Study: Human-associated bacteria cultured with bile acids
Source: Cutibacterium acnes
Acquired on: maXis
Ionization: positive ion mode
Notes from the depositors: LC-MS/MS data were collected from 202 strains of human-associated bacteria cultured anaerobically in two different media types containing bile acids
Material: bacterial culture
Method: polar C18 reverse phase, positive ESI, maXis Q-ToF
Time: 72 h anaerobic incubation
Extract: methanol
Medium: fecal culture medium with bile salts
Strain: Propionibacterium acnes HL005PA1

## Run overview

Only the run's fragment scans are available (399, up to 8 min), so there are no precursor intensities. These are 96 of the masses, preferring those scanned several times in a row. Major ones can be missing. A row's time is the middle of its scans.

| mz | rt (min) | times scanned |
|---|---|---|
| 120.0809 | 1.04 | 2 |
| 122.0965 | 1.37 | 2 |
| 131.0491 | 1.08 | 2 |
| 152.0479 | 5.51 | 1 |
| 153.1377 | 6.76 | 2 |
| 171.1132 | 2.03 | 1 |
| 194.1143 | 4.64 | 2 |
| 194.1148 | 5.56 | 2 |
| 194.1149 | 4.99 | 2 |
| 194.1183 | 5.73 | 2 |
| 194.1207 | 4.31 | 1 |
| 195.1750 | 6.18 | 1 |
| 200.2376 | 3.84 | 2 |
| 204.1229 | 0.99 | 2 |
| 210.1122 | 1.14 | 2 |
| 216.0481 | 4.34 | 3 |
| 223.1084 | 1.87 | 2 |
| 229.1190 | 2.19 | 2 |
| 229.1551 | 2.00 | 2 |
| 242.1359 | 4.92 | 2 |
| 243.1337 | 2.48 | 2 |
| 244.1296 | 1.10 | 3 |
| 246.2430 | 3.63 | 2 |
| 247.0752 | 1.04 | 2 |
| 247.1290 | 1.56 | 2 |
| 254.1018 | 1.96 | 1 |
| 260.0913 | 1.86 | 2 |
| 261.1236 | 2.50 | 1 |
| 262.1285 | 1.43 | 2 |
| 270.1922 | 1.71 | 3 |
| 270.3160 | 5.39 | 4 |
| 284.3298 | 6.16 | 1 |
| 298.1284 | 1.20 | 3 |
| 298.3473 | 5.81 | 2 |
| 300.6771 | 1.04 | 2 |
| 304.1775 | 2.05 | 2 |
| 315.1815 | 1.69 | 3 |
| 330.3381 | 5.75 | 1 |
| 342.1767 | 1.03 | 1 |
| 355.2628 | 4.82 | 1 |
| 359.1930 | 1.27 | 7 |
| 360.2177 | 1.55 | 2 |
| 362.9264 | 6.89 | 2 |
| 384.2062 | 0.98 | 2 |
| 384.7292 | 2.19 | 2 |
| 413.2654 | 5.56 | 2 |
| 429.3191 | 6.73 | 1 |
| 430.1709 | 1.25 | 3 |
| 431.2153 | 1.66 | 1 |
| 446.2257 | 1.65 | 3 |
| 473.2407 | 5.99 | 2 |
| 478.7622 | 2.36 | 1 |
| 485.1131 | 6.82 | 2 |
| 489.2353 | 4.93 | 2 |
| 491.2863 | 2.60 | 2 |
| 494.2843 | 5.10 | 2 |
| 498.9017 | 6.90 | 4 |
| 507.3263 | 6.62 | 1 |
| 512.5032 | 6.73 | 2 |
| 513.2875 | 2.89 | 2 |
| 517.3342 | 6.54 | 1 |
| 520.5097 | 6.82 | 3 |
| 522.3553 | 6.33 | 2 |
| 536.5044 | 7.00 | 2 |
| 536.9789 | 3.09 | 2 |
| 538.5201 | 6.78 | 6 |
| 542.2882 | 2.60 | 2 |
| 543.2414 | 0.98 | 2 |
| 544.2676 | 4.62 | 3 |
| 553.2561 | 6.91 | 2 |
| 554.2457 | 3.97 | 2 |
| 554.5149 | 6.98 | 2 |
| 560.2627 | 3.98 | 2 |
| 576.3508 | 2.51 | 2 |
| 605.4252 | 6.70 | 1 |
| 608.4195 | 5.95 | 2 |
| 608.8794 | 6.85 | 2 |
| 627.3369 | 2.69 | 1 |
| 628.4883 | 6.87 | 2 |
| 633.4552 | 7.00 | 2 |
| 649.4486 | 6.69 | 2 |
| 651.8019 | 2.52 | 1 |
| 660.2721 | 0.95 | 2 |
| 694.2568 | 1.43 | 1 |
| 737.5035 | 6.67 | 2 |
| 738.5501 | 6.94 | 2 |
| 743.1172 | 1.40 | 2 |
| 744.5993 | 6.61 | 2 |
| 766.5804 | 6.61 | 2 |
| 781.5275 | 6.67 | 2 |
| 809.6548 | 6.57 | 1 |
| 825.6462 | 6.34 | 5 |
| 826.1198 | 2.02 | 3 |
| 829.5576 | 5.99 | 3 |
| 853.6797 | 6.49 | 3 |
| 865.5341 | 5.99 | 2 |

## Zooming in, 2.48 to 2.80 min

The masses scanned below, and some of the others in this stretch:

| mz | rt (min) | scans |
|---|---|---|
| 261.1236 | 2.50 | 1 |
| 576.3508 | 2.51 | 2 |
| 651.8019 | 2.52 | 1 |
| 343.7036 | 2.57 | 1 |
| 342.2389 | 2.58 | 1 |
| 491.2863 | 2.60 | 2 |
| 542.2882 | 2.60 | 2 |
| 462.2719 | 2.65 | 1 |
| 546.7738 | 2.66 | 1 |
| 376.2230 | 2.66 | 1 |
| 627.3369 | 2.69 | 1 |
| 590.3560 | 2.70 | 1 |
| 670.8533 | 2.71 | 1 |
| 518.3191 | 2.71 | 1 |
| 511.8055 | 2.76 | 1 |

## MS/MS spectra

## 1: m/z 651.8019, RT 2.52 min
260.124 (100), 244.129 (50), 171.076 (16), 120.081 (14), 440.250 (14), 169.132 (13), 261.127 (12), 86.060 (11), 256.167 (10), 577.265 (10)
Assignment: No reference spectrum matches. No formula scored well. Low-mass fragments fit 171.076 C7H11N2O3+, 120.081 C8H10N+, 86.060 C4H8NO+.

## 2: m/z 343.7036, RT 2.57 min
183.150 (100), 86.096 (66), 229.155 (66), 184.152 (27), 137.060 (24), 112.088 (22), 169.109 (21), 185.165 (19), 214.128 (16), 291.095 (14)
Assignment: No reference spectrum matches. No formula scored well. Low-mass fragments fit 86.096 C5H12N+. Often a marker: 86.096 (leucine or isoleucine immonium); isomers are possible.

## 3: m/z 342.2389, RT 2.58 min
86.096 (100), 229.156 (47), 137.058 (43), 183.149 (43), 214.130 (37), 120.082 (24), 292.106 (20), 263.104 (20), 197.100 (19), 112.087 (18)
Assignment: Ion C17H32N3O4+, likely [M+H]+ of C17H31N3O4; structure open.
Candidates for C17H31N3O4 [M+H]+, with the chance of each:
  diprotin A, CCC(C)C(N)C(=O)N1CCCC1C(=O)NC(C(=O)O)C(C)CC (0.09)
  Leu-Pro-Ile, CCC(C)C(NC(=O)C1CCCN1C(=O)C(N)CC(C)C)C(=O)O (0.07)
  something else (0.84)
Fragment ions:
  229.156 = C11H21N2O3+ (C6H11NO lost)
  183.149 = C10H19N2O+ (C7H13NO3 lost)
  137.058 = C6H7N3O+•
  112.087 = C5H10N3+
  86.096 = C5H12N+

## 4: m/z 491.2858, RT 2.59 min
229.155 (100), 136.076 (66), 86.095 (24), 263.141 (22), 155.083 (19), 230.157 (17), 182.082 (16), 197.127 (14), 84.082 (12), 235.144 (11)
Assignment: Tentative composition C25H39N4O6+.
Candidates for C25H38N4O6 [M+H]+, with the chance of each:
  tyrosyl-l-valyl-l-prolyl-l-leucine, CC(C)CC(NC(=O)C1CCCN1C(=O)C(NC(=O)C(N)Cc1ccc(O)cc1)C(C)C)C(=O)O (0.34)
  something else (0.66)
Fragment ions:
  263.141 = C14H19N2O3+
  235.144 = C13H19N2O2+
  229.155 = C11H21N2O3+
  182.082 = C9H12NO3+
  136.076 = C8H10NO+
  84.082 = C5H10N+

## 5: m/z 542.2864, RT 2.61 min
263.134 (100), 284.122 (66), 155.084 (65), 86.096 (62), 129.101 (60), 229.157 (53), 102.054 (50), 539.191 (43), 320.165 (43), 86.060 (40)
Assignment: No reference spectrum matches. No formula scored well. Low-mass fragments fit 86.096 C5H12N+, 86.060 C4H8NO+. Often a marker: 86.096 (leucine or isoleucine immonium); isomers are possible.

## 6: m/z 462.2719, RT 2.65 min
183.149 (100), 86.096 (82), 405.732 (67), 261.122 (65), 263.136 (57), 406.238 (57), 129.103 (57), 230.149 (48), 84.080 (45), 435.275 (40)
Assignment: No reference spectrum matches. No formula scored well. Low-mass fragments fit 129.103 C6H13N2O+, 86.096 C5H12N+, 84.080 C5H10N+. Often a marker: 86.096 (leucine or isoleucine immonium), 84.080 (lysine or pipecolate immonium); isomers are possible.

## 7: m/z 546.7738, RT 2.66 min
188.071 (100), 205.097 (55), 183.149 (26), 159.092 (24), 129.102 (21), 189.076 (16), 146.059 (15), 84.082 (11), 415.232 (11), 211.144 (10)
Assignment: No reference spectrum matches. No formula scored well. Low-mass fragments fit 84.082 C5H10N+.

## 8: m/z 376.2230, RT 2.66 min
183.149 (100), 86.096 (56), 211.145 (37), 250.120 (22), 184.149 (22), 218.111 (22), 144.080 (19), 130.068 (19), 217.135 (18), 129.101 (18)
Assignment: Tentative composition C20H30N3O4+.

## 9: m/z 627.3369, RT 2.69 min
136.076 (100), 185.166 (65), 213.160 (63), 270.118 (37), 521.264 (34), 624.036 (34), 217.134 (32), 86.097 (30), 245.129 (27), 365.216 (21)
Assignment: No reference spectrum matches. No formula scored well. Low-mass fragments fit 86.097 C5H12N+. Often a marker: 86.097 (leucine or isoleucine immonium); isomers are possible.

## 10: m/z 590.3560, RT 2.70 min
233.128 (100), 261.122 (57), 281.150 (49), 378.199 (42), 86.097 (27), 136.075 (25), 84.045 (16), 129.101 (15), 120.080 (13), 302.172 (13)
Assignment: Tentative composition C30H48N5O7+.
Candidates for C30H47N5O7 [M+H]+, with the chance of each:
  CC(C)CC(N)C(=O)NC(C(=O)N1CCCC1C(=O)NC(Cc1ccc(O)cc1)C(=O)NC(C(=O)O)C(C)C)C(C)C (in silico) (0.10)
  something else (0.90)
Fragment ions:
  378.199 = C14H28N5O7+
  302.172 = C13H24N3O5+
  281.150 = C14H21N2O4+
  233.128 = C13H17N2O2+
  136.075 = C6H8N4+•
  86.097 = C5H12N+
  84.045 = C4H6NO+

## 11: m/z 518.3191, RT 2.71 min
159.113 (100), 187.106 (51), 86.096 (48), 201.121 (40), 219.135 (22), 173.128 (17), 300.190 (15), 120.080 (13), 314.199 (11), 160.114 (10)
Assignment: Tentative composition C23H44N5O8+.
Candidates for C23H43N5O8 [M+H]+, with the chance of each:
  CC(C)CC(NC(=O)C(CO)NC(=O)C(NC(=O)C(NC(=O)C(N)C(C)C)C(C)O)C(C)C)C(=O)O (0.08)
  CC(C)CC(N)C(=O)NC(CO)C(=O)NC(C(=O)NC(C(=O)NC(C(=O)O)C(C)O)C(C)C)C(C)C (in silico) (0.04)
  something else (0.88)
Fragment ions:
  300.190 = C9H26N5O6+
  219.135 = C9H19N2O4+
  173.128 = C8H17N2O2+
  159.113 = C7H15N2O2+
  120.080 = C8H10N+
  86.096 = C5H12N+

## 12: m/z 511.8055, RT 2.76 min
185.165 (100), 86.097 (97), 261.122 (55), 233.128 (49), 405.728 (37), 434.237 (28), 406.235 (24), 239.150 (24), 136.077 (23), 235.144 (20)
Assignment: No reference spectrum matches. No formula scored well. Low-mass fragments fit 136.077 C8H10NO+, 86.097 C5H12N+. Often a marker: 136.077 (tyrosine immonium), 86.097 (leucine or isoleucine immonium); isomers are possible.

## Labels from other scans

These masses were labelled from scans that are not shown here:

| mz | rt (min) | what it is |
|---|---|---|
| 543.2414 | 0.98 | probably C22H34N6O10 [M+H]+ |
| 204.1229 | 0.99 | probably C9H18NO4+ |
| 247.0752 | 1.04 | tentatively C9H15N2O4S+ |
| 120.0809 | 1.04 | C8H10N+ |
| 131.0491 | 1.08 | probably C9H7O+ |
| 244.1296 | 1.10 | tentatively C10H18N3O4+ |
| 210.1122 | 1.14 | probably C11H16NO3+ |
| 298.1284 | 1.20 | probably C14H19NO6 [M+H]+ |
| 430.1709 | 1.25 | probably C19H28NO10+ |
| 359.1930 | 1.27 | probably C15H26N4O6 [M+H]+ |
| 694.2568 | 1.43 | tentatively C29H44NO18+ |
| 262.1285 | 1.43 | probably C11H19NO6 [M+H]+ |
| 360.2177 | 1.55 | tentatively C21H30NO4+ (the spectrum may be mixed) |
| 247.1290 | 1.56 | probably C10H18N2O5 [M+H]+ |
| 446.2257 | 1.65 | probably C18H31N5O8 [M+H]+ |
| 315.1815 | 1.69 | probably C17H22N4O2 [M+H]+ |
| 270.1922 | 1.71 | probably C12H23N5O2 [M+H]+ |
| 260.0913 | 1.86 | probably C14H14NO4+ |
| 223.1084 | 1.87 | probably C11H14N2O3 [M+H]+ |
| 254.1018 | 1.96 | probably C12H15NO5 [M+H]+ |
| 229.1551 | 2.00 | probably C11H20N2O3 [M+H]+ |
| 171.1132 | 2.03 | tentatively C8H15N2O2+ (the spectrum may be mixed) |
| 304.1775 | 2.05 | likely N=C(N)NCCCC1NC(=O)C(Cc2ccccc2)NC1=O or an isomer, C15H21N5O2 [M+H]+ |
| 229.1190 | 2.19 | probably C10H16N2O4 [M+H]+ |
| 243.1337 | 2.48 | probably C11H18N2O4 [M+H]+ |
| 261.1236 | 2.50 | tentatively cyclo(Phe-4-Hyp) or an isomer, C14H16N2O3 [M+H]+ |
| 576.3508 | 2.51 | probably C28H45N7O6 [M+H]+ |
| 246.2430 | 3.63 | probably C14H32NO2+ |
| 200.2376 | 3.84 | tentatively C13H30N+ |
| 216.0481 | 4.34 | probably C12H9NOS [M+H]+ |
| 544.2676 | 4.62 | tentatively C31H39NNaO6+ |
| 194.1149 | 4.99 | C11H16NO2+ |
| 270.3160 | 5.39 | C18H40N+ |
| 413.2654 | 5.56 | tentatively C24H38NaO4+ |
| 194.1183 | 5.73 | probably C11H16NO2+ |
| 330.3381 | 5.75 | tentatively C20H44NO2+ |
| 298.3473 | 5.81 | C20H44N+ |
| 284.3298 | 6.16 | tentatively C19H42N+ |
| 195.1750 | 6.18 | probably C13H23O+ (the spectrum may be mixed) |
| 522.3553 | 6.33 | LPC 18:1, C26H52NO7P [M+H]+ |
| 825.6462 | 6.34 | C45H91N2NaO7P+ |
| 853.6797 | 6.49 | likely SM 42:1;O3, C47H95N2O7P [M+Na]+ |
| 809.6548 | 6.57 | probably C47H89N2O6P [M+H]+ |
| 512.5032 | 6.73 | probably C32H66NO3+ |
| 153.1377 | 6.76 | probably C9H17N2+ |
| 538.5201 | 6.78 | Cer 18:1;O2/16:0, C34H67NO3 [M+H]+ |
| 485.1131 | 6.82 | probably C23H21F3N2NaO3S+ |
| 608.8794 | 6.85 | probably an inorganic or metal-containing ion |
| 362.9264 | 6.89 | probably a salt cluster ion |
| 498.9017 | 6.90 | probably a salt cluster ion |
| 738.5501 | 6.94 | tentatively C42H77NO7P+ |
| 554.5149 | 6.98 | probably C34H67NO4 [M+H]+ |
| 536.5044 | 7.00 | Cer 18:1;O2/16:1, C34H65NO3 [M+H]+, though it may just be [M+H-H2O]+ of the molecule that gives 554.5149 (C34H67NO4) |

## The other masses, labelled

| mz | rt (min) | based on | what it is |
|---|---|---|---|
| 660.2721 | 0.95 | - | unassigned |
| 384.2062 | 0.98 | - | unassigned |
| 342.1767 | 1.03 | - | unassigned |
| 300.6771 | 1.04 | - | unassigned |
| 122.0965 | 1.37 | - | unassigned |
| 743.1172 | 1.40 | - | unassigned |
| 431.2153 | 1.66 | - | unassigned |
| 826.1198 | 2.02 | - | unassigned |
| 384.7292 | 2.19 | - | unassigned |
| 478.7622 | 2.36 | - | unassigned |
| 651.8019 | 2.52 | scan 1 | unassigned |
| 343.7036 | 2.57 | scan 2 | unassigned |
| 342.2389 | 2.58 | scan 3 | probably C17H31N3O4 [M+H]+ |
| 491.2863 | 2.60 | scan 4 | tentatively C25H39N4O6+ |
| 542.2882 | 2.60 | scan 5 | unassigned |
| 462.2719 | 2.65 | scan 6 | unassigned |
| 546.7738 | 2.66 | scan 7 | unassigned |
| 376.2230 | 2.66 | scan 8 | tentatively C20H30N3O4+ |
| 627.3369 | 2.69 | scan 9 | unassigned |
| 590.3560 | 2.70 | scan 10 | tentatively C30H48N5O7+ |
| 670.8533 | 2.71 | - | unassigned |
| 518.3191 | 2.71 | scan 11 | tentatively C23H44N5O8+ |
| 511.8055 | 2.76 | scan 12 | unassigned |
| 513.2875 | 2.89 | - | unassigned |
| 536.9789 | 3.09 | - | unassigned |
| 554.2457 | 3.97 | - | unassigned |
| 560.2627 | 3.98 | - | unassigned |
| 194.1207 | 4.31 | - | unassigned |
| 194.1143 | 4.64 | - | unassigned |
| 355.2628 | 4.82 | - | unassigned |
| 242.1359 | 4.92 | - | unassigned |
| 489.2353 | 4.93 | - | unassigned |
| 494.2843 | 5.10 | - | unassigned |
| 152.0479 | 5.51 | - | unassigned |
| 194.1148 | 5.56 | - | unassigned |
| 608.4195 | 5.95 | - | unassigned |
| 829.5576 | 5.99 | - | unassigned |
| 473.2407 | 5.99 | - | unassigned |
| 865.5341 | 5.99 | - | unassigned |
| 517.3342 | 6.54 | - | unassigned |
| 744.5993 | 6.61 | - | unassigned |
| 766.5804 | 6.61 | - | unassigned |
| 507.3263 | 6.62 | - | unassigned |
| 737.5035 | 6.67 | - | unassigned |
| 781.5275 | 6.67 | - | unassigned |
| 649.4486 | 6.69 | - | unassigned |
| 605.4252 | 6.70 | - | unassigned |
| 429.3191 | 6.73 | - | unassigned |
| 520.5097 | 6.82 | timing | probably [M+H-H2O]+ of the molecule that gives 538.5201 (Cer 18:1;O2/16:0) |
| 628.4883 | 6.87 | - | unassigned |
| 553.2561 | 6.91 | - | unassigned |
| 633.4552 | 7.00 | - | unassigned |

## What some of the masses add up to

- At 6.78 min, 2 masses probably come from one molecule, Cer 18:1;O2/16:0 (C34H67NO3): 538.5201 [M+H]+ and 520.5097 [M+H-H2O]+.